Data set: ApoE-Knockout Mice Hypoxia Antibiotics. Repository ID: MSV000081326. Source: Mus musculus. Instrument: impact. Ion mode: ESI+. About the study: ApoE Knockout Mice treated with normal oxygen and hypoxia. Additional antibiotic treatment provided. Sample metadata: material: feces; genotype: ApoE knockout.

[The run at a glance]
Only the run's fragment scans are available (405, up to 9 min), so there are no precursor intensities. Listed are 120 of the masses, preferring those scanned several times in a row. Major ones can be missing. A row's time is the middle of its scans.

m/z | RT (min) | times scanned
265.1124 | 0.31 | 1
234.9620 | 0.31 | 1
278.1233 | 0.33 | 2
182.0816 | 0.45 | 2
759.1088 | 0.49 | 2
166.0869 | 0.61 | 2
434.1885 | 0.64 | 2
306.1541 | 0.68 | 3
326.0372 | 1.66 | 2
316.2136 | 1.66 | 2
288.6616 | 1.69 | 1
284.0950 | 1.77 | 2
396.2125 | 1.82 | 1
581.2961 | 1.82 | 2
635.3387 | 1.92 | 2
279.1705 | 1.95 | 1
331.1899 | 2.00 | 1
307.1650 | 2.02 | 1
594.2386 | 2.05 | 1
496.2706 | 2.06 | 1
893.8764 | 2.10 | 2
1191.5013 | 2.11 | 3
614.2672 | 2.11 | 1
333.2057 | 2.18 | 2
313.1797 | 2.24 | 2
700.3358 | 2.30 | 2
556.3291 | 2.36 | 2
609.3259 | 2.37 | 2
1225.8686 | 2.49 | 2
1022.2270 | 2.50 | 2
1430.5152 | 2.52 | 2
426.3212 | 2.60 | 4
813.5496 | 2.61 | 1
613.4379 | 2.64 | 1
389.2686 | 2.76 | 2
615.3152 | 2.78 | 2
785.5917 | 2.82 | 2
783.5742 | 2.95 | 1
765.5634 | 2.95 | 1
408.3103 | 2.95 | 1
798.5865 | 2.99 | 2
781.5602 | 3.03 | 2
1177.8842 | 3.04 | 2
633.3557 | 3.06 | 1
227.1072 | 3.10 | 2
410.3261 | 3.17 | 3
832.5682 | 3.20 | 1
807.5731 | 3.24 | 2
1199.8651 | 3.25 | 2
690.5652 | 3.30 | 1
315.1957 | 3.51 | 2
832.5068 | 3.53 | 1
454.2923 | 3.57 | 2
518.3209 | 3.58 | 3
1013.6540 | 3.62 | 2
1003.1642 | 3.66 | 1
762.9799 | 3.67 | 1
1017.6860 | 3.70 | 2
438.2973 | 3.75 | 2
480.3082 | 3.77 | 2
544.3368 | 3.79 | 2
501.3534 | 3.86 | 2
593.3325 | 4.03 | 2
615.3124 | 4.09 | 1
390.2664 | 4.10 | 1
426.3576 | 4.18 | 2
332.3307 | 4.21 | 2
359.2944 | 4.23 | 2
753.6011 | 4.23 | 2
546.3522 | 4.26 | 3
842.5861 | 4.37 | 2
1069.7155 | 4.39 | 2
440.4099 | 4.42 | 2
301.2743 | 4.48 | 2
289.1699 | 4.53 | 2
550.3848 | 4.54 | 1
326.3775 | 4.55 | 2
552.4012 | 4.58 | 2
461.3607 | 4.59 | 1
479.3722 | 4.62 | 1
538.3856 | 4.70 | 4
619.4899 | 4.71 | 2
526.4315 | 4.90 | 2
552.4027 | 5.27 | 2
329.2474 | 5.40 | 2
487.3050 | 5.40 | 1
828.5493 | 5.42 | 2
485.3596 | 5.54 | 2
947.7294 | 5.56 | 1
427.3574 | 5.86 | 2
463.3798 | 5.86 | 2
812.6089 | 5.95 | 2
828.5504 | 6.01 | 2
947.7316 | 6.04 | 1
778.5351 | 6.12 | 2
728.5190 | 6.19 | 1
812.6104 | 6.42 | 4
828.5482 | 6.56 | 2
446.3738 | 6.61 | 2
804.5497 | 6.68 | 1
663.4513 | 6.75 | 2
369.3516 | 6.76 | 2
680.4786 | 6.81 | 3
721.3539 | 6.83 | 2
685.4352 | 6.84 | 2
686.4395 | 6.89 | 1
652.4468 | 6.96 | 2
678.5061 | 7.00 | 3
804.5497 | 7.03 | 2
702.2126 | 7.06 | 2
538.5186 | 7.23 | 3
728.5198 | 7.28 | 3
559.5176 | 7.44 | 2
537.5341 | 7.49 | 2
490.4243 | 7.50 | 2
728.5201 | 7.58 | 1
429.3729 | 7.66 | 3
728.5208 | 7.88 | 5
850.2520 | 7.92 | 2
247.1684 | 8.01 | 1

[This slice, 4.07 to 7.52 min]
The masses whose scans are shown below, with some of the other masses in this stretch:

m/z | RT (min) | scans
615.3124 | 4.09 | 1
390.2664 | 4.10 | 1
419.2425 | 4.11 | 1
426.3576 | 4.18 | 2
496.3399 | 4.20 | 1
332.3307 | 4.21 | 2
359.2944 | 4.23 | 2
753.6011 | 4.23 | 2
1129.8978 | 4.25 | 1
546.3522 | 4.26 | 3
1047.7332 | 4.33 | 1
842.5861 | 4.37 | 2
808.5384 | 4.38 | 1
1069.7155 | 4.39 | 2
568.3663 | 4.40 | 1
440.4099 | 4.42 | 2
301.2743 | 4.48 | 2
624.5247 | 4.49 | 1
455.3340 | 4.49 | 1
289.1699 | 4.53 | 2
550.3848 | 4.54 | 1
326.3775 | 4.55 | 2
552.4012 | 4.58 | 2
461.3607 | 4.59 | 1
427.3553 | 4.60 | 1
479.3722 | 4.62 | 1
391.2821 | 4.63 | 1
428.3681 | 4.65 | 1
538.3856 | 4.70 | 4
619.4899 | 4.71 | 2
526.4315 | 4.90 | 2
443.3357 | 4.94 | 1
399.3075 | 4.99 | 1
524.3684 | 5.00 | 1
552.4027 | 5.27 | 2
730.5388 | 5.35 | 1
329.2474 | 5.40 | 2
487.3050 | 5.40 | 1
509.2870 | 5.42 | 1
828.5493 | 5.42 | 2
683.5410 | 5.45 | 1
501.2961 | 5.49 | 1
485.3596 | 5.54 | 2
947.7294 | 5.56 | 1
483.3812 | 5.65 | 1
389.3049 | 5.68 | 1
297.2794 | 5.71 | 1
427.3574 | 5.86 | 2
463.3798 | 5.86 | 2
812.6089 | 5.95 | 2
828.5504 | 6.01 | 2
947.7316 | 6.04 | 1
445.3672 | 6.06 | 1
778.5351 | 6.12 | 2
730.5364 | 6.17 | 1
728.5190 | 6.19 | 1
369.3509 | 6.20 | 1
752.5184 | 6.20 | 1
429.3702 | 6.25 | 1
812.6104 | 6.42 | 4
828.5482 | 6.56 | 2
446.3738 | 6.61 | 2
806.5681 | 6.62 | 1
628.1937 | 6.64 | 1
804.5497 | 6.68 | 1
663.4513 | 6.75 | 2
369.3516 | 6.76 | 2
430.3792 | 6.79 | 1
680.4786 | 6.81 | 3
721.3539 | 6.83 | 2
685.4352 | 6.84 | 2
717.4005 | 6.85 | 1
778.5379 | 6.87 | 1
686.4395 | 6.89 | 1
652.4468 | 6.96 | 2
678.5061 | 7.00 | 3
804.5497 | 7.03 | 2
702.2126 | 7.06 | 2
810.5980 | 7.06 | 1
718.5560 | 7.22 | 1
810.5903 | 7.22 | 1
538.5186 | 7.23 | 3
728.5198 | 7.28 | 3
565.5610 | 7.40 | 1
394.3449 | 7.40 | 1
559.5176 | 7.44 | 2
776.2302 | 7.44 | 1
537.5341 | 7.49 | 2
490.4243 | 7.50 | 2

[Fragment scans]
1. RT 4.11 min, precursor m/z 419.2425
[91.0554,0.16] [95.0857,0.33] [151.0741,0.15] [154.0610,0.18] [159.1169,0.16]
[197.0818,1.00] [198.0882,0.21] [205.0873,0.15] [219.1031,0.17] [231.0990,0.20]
Best ion formula, uncertain: C24H35O6+. Estimated probability 0.59.
Fragment ions:
  91.0554 = C7H7+
  95.0857 = C7H11+
  151.0741 = C9H11O2+
  159.1169 = C12H15+
  197.0818 = C10H13O4+
  205.0873 = C12H13O3+
  219.1031 = C13H15O3+

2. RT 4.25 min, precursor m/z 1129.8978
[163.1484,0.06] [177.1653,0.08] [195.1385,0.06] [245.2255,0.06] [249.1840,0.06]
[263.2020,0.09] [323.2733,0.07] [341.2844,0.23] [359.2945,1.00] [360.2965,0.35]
Small ions: 163.1484 C12H19+. No confident formula. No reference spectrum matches.

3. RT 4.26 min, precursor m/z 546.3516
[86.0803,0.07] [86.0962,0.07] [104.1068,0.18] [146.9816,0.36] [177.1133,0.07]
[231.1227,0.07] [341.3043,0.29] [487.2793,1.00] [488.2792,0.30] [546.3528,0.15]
A weak lead: LPC 18:0, C26H54NO7P, [M+Na]+. Estimated probability 0.51.
Fragment ions:
  86.0962 = C5H12N+
  104.1068 = C5H14NO+
  146.9816 = C2H5NaO4P+
  341.3043 = C21H41O3+
  487.2793 = C23H45NaO7P+
  546.3528 = C26H54NNaO7P+ precursor

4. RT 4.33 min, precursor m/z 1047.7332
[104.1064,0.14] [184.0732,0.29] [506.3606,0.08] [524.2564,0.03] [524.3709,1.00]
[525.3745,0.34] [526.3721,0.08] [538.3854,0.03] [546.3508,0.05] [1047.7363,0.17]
Appears at about the same time as scan 3, and together they fit one molecule, C26H54NO7P, as [M+Na]+ there and [2M+H]+ here. So this ion is probably C52H109N2O14P2+.

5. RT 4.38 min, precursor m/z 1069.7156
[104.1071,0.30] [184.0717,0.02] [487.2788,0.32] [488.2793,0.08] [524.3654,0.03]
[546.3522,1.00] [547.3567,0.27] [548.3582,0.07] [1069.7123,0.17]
Composition C52H108N2NaO14P2+; not identified further. Some main peaks are unassigned, so the spectrum may be mixed.

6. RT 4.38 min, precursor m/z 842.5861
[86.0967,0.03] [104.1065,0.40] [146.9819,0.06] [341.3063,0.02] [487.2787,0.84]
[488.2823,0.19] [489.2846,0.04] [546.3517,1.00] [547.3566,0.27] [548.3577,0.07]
Best ion formula, uncertain: C46H85NO10P+. A better scan would help confirm this. Estimated probability 0.78.
Fragment ions:
  104.1065 = C5H14NO+

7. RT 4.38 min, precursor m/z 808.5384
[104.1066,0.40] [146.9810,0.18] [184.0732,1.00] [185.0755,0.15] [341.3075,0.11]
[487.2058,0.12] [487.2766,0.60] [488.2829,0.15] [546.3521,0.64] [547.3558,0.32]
Small ions: 104.1066 C5H14NO+. Commonly read as 104.1066 (choline), though other structures fit. No confident formula. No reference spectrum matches.

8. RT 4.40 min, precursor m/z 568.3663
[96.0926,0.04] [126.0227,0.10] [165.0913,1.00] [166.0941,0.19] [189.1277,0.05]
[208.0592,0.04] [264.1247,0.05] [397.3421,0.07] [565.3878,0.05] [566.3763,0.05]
Best ion formula, uncertain: C31H54NO6S+. Estimated probability 0.62.
Fragment ions:
  126.0227 = C2H8NO3S+
  165.0913 = C10H13O2+
  189.1277 = C13H17O+
  208.0592 = C10H10NO4+

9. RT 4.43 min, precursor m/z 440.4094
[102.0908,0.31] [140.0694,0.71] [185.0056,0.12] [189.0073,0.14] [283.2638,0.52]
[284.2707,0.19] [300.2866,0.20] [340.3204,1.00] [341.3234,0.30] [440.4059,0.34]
Best ion formula, uncertain: C27H54NO3+. Estimated probability 0.52.
Fragment ions:
  102.0908 = C5H12NO+
  140.0694 = C7H10NO2+
  283.2638 = C18H35O2+
  340.3204 = C21H42NO2+
  440.4059 = C27H54NO3+ precursor

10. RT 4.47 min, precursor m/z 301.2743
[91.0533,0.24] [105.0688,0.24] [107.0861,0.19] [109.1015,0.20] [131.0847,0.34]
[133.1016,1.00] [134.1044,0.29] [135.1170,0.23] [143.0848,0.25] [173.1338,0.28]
Best ion formula, uncertain: C18H37O3+. Estimated probability 0.66.
Structure candidates for C18H36O3 [M+H]+, most likely first:
  7-hydroxyoctadecanoic acid, CCCCCCCCCCCC(O)CCCCCC(=O)O: 0.07
  methyl 12-hydroxyheptadecanoate, CCCCCC(O)CCCCCCCCCCC(=O)OC: 0.06
  methyl (11S)-11-hydroxyheptadecanoate, CCCCCCC(O)CCCCCCCCCC(=O)OC: 0.05
  10(S)-Hydroxyoctadecanoic acid, CCCCCCCCC(O)CCCCCCCCC(=O)O: 0.04
  other: 0.78
Fragment ions:
  91.0533 = C7H7+
  105.0688 = C8H9+
  107.0861 = C8H11+
  109.1015 = C8H13+
  133.1016 = C10H13+
  135.1170 = C10H15+

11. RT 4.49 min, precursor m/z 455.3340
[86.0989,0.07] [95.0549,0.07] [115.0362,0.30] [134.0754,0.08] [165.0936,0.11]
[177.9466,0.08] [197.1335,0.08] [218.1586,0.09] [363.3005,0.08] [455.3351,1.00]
Best ion formula, uncertain: C24H48NaO6+. A better scan would help confirm this.

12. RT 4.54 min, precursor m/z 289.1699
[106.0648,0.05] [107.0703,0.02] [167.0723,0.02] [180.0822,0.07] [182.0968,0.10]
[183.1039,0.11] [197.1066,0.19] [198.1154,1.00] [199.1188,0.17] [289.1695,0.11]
Tentatively DTPD, Cc1ccccc1Nc1ccc(Nc2ccccc2C)cc1 (C20H20N2, [M+H]+). Estimated probability 0.68.
Structure candidates for C20H20N2 [M+H]+, most likely first:
  DTPD, Cc1ccccc1Nc1ccc(Nc2ccccc2C)cc1: 0.68
  1-N,4-N-bis(4-methylphenyl)benzene-1,4-diamine, Cc1ccc(Nc2ccc(Nc3ccc(C)cc3)cc2)cc1: 0.08
  1-N,4-N-bis(3-methylphenyl)benzene-1,4-diamine, Cc1cccc(Nc2ccc(Nc3cccc(C)c3)cc2)c1: 0.03
  other: 0.21
Fragment ions:
  106.0648 = C7H8N+
  180.0822 = C13H10N+
  182.0968 = C13H12N+
  197.1066 = C13H13N2+
  289.1695 = C20H21N2+ precursor

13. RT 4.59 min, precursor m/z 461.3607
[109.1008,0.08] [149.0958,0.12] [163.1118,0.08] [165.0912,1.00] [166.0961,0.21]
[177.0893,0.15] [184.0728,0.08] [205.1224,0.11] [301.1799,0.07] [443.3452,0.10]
Likely formula C29H48O4 ([M+H]+, ion C29H49O4+). Estimated probability 0.79. Class: Prenol lipids.
Structure candidates for C29H48O4 [M+H]+, most likely first:
  13'-carboxy-alpha-tocopherol, Cc1c(C)c2c(c(C)c1O)CCC(C)(CCCC(C)CCCC(C)CCCC(C)C(=O)O)O2: 0.40
  other: 0.60
Fragment ions:
  109.1008 = C8H13+
  149.0958 = C10H13O+
  163.1118 = C11H15O+
  165.0912 = C10H13O2+
  205.1224 = C13H17O2+

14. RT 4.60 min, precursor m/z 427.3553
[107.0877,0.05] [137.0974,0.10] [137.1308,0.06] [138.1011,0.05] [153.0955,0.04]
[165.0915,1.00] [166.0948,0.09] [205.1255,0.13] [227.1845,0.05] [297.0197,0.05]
Likely formula C29H46O2 ([M+H]+, ion C29H47O2+). Estimated probability 0.81.
Fragment ions:
  137.0974 = C9H13O+
  165.0915 = C10H13O2+

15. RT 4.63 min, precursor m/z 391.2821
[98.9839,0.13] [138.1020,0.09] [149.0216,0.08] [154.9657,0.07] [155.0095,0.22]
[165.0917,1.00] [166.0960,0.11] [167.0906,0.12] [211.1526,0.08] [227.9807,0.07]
Best ion formula, uncertain: C24H39O4+. Estimated probability 0.52.
Structure candidates for C24H38O4 [M+H]+, most likely first:
  9'-Carboxy-alpha-chromanol, Cc1c(C)c2c(c(C)c1O)CCC(C)(CCCC(C)CCCC(C)C(=O)O)O2: 0.48
  other: 0.52
Fragment ions:
  165.0917 = C10H13O2+

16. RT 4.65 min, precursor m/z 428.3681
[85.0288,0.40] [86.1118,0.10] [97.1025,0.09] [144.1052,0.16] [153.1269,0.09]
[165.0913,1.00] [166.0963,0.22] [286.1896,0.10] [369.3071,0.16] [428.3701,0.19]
Small ions: 97.1025 C7H13+, 85.0288 C4H5O2+. No confident formula. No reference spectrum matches.

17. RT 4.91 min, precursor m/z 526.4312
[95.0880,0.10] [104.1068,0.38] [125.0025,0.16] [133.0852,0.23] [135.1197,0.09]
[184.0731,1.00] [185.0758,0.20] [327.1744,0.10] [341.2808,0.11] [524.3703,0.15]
Small ions: 104.1068 C5H14NO+. Commonly read as 104.1068 (choline), though other structures fit. No confident formula. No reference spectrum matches.

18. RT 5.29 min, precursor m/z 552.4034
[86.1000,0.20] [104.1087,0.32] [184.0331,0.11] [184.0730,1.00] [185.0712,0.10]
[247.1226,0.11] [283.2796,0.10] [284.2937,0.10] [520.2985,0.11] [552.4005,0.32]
Likely formula C28H58NO7P ([M+H]+, ion C28H59NO7P+). Estimated probability 0.87. Class: Glycerophospholipids.
Fragment ions:
  184.0730 = C5H15NO4P+
  284.2937 = C18H38NO+
  552.4005 = C28H59NO7P+ precursor

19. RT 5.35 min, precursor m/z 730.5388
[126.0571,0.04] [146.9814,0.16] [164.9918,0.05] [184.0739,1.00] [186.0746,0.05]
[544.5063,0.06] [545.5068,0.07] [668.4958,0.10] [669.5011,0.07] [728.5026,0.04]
Probably PC 32:2, C40H76NO8P, as [M+H]+. Estimated probability 0.84.
Fragment ions:
  184.0739 = C5H15NO4P+
  186.0746 = C8H12NO4+
  545.5068 = C33H70O3P+
  668.4958 = C38H71NO6P+

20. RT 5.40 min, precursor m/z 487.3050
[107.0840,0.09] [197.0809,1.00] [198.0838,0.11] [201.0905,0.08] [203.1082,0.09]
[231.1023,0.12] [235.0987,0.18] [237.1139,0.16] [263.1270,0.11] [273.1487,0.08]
Best ion formula, uncertain: C29H43O6+. Estimated probability 0.86.
Fragment ions:
  197.0809 = C10H13O4+
  201.0905 = C13H13O2+
  203.1082 = C13H15O2+
  231.1023 = C14H15O3+
  237.1139 = C13H17O4+
  263.1270 = C15H19O4+
  273.1487 = C17H21O3+

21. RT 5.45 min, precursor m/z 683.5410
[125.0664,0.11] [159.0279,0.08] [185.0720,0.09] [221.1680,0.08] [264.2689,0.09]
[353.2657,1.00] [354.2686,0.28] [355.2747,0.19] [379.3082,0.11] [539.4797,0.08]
Composition C38H76NaO8+; not identified further. A better scan would help confirm this. Estimated probability 0.92.
Fragment ions:
  159.0279 = C6H7O5+
  379.3082 = C20H43O6+

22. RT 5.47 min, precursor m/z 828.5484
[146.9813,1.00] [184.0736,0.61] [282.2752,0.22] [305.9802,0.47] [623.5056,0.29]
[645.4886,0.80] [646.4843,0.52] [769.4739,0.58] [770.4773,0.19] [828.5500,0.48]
Likely formula C46H80NO8P ([M+Na]+, ion C46H80NNaO8P+). Estimated probability 0.76. Class: Glycerophospholipids.
Fragment ions:
  146.9813 = C2H5NaO4P+
  769.4739 = C43H71NaO8P+
  828.5500 = C46H80NNaO8P+ precursor

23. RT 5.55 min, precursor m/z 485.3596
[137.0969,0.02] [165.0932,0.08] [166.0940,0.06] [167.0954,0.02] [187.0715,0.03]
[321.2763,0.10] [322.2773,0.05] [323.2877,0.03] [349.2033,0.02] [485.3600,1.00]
Best ion formula, uncertain: C29H50NaO4+. Another ion of the same compound would help confirm this.

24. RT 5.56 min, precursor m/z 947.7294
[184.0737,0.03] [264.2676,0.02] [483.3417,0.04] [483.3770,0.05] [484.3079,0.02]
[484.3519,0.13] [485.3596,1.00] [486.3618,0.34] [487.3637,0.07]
Best ion formula, uncertain: C58H100NaO8+. Another ion of the same compound would help confirm this. Estimated probability 0.69.
Fragment ions:
  483.3770 = C30H52NaO3+

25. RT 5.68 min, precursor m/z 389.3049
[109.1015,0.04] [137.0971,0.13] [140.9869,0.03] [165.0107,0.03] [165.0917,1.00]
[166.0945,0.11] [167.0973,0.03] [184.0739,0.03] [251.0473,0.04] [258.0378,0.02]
Best ion formula, uncertain: C25H41O3+. A better scan would help confirm this. Estimated probability 0.75.
Fragment ions:
  109.1015 = C8H13+
  137.0971 = C9H13O+
  165.0917 = C10H13O2+

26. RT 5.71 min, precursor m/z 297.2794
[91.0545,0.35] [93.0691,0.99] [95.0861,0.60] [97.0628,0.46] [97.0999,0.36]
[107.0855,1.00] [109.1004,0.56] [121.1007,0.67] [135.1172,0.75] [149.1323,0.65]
Likely formula C19H36O2 ([M+H]+, ion C19H37O2+). Estimated probability 0.77. Class: Fatty Acyls.
Fragment ions:
  91.0545 = C7H7+
  93.0691 = C7H9+
  95.0861 = C7H11+
  97.0999 = C7H13+
  107.0855 = C8H11+
  109.1004 = C8H13+
  121.1007 = C9H13+
  135.1172 = C10H15+
  149.1323 = C11H17+

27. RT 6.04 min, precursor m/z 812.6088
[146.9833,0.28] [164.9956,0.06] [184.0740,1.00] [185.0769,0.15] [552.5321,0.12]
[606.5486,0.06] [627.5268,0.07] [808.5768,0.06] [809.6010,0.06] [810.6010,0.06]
Best ion formula, uncertain: C46H87NO8P+. Estimated probability 0.56.
Fragment ions:
  146.9833 = C4H4O4P+
  164.9956 = C4H6O5P+
  184.0740 = C5H15NO4P+
  552.5321 = C35H70NO3+
  606.5486 = C38H72NO4+

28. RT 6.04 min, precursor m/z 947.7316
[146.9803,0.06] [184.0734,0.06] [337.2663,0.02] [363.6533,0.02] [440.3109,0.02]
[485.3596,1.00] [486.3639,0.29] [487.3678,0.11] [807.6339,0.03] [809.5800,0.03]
Likely formula C29H50O4 ([2M+Na]+, ion C58H100NaO8+). Estimated probability 0.81. Class: Prenol lipids. Another ion of the same compound would help confirm this.

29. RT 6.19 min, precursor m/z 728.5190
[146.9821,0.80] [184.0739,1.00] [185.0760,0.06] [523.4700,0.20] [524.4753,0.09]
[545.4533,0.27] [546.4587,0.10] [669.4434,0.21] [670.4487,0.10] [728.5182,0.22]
Best ion formula, uncertain: C38H76NNaO8P+. Estimated probability 0.75.
Fragment ions:
  146.9821 = C2H5NaO4P+
  669.4434 = C35H67NaO8P+
  728.5182 = C38H76NNaO8P+ precursor

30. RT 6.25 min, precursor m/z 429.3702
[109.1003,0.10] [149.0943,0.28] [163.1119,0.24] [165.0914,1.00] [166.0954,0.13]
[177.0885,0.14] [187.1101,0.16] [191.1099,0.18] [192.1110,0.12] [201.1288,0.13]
Best ion formula, uncertain: C29H49O2+. Estimated probability 0.83.
Fragment ions:
  109.1003 = C8H13+
  163.1119 = C11H15O+
  165.0914 = C10H13O2+
  201.1288 = C14H17O+

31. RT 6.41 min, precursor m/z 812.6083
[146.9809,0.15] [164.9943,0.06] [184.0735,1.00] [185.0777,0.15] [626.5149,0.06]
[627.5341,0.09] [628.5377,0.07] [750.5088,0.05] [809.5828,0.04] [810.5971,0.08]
Likely formula C46H86NO8P ([M+H]+, ion C46H87NO8P+). Estimated probability 0.90.
Fragment ions:
  164.9943 = C4H6O5P+
  184.0735 = C5H15NO4P+
  626.5149 = C33H73NO7P+
  627.5341 = C41H71O4+
  628.5377 = C37H75NO4P+

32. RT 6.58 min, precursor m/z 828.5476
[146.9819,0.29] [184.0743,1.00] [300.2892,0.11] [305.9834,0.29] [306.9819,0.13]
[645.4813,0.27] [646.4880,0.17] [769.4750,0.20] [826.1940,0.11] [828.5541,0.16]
Probably PC 40:9, C48H78NO8P, as [M+H]+. A better scan would help confirm this. Estimated probability 0.79.
Fragment ions:
  300.2892 = C18H38NO2+
  769.4750 = C45H70O8P+
  828.5541 = C48H79NO8P+ precursor

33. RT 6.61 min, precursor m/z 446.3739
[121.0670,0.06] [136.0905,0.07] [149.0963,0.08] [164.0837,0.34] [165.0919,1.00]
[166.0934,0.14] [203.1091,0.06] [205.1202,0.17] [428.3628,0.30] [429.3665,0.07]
Best ion formula, uncertain: C29H49O3+. What was isolated is the M+1 isotope of that ion. Estimated probability 0.58.

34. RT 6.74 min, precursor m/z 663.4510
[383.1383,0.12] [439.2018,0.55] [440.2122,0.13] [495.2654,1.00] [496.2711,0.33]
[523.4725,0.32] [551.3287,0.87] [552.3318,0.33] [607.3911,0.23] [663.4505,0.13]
C42H63O4P, [M+H]+: Tris(2,4-di-tert-butylphenyl)phosphate or an isomer (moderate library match). CC(C)(C)c1ccc(OP(=O)(Oc2ccc(C(C)(C)C)cc2C(C)(C)C)Oc2ccc(C(C)(C)C)cc2C(C)(C)C)c(C(C)(C)C)c1.
Fragment ions:
  383.1383 = C22H24O4P+
  439.2018 = C26H32O4P+
  495.2654 = C30H40O4P+
  551.3287 = C34H48O4P+
  607.3911 = C38H56O4P+
  663.4505 = C42H64O4P+ precursor

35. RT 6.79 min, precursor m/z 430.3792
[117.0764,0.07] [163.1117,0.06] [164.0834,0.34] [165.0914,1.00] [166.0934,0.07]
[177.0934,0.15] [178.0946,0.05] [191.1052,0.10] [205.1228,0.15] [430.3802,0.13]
Best ion formula, uncertain: C29H49O2+. What was isolated is the M+1 isotope of that ion. Estimated probability 0.69.

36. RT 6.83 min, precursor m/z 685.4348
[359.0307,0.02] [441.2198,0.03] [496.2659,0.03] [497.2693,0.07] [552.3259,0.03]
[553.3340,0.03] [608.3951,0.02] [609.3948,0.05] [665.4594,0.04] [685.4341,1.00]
Best ion formula, uncertain: C42H63NaO4P+. Another ion of the same compound would help confirm this.

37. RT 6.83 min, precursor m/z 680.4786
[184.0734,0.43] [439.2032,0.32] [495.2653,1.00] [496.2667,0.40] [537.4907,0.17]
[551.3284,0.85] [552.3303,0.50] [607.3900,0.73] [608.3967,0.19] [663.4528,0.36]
Comes out with scan 34, and the two masses fit one molecule, C42H63O4P, as [M+H]+ there and [M+NH4]+ here. So this ion is probably C42H67NO4P+.
Fragment ions:
  184.0734 = C5H15NO4P+
  439.2032 = C26H32O4P+
  495.2653 = C30H40O4P+
  551.3284 = C34H48O4P+
  607.3900 = C38H56O4P+
  663.4528 = C42H64O4P+

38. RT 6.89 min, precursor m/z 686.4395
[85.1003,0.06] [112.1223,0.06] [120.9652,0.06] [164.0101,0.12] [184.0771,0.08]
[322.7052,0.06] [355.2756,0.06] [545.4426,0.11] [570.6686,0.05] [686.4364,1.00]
A weak lead: PS 30:2, C36H66NO10P, [M+H-H2O]+.

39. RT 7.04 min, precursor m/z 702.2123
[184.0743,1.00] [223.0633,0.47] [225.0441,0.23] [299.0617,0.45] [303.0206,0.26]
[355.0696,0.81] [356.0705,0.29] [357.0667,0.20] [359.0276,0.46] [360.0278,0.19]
Reads as siloxane background ion. Estimated probability 0.95.

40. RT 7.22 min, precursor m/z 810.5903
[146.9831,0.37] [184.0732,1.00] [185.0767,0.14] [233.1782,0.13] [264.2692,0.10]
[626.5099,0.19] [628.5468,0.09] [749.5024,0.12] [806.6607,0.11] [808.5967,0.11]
Best ion formula, uncertain: C44H86NNaO8P+. A better scan would help confirm this. Estimated probability 0.87.
Fragment ions:
  264.2692 = C18H34N+

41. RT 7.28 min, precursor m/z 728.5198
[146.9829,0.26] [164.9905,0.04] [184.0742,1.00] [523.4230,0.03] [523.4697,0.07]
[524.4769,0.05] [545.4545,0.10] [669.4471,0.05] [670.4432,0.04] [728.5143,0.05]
Best ion formula, uncertain: C38H76NNaO8P+. Estimated probability 0.87.
Fragment ions:
  669.4471 = C35H67NaO8P+
  728.5143 = C38H76NNaO8P+ precursor

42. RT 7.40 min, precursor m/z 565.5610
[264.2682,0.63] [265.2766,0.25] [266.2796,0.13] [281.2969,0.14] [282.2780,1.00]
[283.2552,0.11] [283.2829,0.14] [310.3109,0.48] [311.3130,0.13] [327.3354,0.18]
Tentatively N-[2-(hexadecanoylamino)ethyl]octadecanamide, CCCCCCCCCCCCCCCCCC(=O)NCCNC(=O)CCCCCCCCCCCCCCC or a related isomer (C36H72N2O2, [M+H]+). Estimated probability 0.64.
Fragment ions:
  264.2682 = C18H34N+
  281.2969 = C18H37N2+
  282.2780 = C18H36NO+
  310.3109 = C20H40NO+
  327.3354 = C20H43N2O+

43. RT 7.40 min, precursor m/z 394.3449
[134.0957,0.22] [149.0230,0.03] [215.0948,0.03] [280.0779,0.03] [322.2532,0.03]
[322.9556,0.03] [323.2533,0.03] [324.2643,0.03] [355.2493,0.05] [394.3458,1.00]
Tentatively DODPA, CC(C)(C)CC(C)(C)c1ccc(Nc2ccc(C(C)(C)CC(C)(C)C)cc2)cc1 (C28H43N, [M+H]+).

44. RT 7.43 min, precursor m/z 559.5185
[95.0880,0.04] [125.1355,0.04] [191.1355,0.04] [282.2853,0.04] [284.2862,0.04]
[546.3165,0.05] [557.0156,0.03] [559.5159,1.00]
Best ion formula, uncertain: C34H68N2NaO2+. Another ion of the same compound would help confirm this.

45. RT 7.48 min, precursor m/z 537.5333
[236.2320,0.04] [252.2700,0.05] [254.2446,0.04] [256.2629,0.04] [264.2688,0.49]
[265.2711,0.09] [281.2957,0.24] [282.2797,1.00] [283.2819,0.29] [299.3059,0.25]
Best ion formula, uncertain: C34H69N2O2+. Estimated probability 0.63.
Structure candidates for C34H68N2O2 [M+H]+, most likely first:
  N-[2-(hexadecanoylamino)ethyl]hexadecanamide, CCCCCCCCCCCCCCCC(=O)NCCNC(=O)CCCCCCCCCCCCCCC: 0.33
  N-(2-aminoethyl)-N-hexadecanoylhexadecanamide, CCCCCCCCCCCCCCCC(=O)N(CCN)C(=O)CCCCCCCCCCCCCCC: 0.04
  other: 0.63
Fragment ions:
  252.2700 = C17H34N+
  256.2629 = C16H34NO+
  264.2688 = C18H34N+
  281.2957 = C18H37N2+
  282.2797 = C18H36NO+
  299.3059 = C18H39N2O+

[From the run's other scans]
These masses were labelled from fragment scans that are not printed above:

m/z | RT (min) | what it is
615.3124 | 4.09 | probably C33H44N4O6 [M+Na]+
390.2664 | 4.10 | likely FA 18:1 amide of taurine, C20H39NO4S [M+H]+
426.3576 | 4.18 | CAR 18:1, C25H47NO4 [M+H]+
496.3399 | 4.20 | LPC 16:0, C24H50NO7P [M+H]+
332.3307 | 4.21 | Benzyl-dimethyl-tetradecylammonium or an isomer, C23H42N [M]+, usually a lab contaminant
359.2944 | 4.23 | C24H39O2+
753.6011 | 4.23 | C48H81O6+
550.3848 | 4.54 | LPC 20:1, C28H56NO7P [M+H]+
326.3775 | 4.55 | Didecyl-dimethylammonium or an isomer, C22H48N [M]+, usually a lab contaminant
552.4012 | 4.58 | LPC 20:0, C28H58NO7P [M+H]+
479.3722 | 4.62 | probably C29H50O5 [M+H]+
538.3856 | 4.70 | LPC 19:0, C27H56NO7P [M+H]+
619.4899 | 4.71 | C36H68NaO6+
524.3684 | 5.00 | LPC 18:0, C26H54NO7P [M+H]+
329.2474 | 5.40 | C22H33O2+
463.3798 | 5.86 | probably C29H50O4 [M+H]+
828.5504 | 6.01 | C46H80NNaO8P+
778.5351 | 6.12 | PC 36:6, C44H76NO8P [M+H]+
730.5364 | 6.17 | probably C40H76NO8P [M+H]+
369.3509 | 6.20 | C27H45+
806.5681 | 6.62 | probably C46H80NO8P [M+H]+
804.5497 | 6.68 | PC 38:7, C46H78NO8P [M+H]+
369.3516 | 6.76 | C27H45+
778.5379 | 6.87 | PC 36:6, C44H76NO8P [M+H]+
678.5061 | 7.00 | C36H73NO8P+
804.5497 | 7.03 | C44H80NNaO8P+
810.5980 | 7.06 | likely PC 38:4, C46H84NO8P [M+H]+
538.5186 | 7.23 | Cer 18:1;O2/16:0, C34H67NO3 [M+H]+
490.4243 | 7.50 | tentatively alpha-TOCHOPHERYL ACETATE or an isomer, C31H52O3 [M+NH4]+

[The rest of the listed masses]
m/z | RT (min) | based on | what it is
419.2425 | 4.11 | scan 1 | tentatively C24H35O6+
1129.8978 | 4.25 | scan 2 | unassigned
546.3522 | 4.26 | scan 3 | tentatively LPC 18:0, C26H54NO7P [M+Na]+
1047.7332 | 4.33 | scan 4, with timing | probably [2M+H]+ of the molecule that gives 546.3522 (tentatively LPC 18:0)
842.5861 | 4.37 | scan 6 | tentatively C46H85NO10P+
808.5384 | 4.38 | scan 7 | unassigned
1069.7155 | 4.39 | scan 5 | probably C52H108N2NaO14P2+ (the spectrum may be mixed)
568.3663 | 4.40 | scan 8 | tentatively C31H54NO6S+
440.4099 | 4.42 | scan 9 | tentatively C27H54NO3+
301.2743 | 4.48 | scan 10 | tentatively C18H37O3+
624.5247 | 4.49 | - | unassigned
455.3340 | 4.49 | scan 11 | tentatively C24H48NaO6+
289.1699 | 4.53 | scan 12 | tentatively DTPD, C20H20N2 [M+H]+, usually a lab contaminant
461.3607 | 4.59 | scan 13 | probably C29H48O4 [M+H]+
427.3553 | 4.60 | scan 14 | probably C29H46O2 [M+H]+
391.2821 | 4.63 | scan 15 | tentatively C24H39O4+
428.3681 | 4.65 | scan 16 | unassigned
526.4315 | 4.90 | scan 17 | unassigned
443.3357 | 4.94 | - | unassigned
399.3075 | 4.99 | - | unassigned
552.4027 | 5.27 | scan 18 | probably C28H58NO7P [M+H]+
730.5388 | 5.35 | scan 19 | likely PC 32:2, C40H76NO8P [M+H]+
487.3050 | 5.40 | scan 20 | tentatively C29H43O6+
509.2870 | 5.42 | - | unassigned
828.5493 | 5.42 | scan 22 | probably C46H80NO8P [M+Na]+
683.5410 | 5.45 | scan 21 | probably C38H76NaO8+
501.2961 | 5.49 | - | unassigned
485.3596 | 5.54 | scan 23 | tentatively C29H50NaO4+
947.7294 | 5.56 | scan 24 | tentatively C58H100NaO8+
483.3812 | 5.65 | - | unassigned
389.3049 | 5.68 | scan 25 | tentatively C25H41O3+
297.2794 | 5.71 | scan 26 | probably C19H36O2 [M+H]+
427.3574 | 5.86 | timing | probably [M+H-2H2O]+ of the molecule that gives 463.3798 (C29H50O4)
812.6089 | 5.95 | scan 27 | tentatively C46H87NO8P+
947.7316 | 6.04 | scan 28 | probably C29H50O4 [2M+Na]+
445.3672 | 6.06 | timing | probably [M+H-H2O]+ of the molecule that gives 947.7316 (C29H50O4)
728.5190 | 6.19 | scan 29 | tentatively C38H76NNaO8P+
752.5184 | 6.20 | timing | probably [M+Na]+ of the molecule that gives 730.5364 (C40H76NO8P)
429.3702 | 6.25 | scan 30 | tentatively C29H49O2+
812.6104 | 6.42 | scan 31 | probably C46H86NO8P [M+H]+
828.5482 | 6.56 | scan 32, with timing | likely PC 40:9, C48H78NO8P [M+H]+, though it may just be [M+Na]+ of the molecule that gives 806.5681 (C46H80NO8P)
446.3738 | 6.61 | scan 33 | perhaps an isotope peak of C29H49O3+
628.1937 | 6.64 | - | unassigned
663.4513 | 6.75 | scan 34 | tentatively Tris(2,4-di-tert-butylphenyl)phosphate or an isomer, C42H63O4P [M+H]+, usually a lab contaminant
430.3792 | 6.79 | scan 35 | perhaps an isotope peak of C29H49O2+
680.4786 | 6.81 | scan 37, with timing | probably [M+NH4]+ of the molecule that gives 663.4513 (tentatively Tris(2,4-di-tert-butylphenyl)phosphate or an isomer), usually a lab contaminant
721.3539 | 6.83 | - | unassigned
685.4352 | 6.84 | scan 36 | tentatively C42H63NaO4P+
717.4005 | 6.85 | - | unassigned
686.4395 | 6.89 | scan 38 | tentatively PS 30:2, C36H66NO10P [M+H-H2O]+
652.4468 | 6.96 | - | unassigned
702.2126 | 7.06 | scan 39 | probably a siloxane background ion
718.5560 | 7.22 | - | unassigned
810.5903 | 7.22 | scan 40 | tentatively C44H86NNaO8P+
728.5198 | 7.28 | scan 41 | tentatively C38H76NNaO8P+
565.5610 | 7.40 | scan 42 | tentatively N-[2-(hexadecanoylamino)ethyl]octadecanamide or an isomer, C36H72N2O2 [M+H]+, usually a lab contaminant
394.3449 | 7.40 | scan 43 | tentatively DODPA, C28H43N [M+H]+, usually a lab contaminant
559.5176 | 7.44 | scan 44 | tentatively C34H68N2NaO2+
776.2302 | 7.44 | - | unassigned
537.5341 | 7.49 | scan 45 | tentatively C34H69N2O2+

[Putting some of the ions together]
- At 4.26 min, 2 masses probably come from one molecule, tentatively LPC 18:0 (C26H54NO7P): 546.3522 [M+Na]+ and 1047.7332 [2M+H]+.
- At 5.86 min, 2 masses probably come from one molecule, C29H50O4: 463.3798 [M+H]+ and 427.3574 [M+H-2H2O]+.
- At 6.04 min, 2 masses probably come from one molecule, C29H50O4: 947.7316 [2M+Na]+ and 445.3672 [M+H-H2O]+.
- At 6.17 min, 2 masses probably come from one molecule, C40H76NO8P: 730.5364 [M+H]+ and 752.5184 [M+Na]+.
- At 6.75 min, 2 masses probably come from one molecule, tentatively Tris(2,4-di-tert-butylphenyl)phosphate or an isomer (C42H63O4P), usually a lab contaminant: 663.4513 [M+H]+ and 680.4786 [M+NH4]+.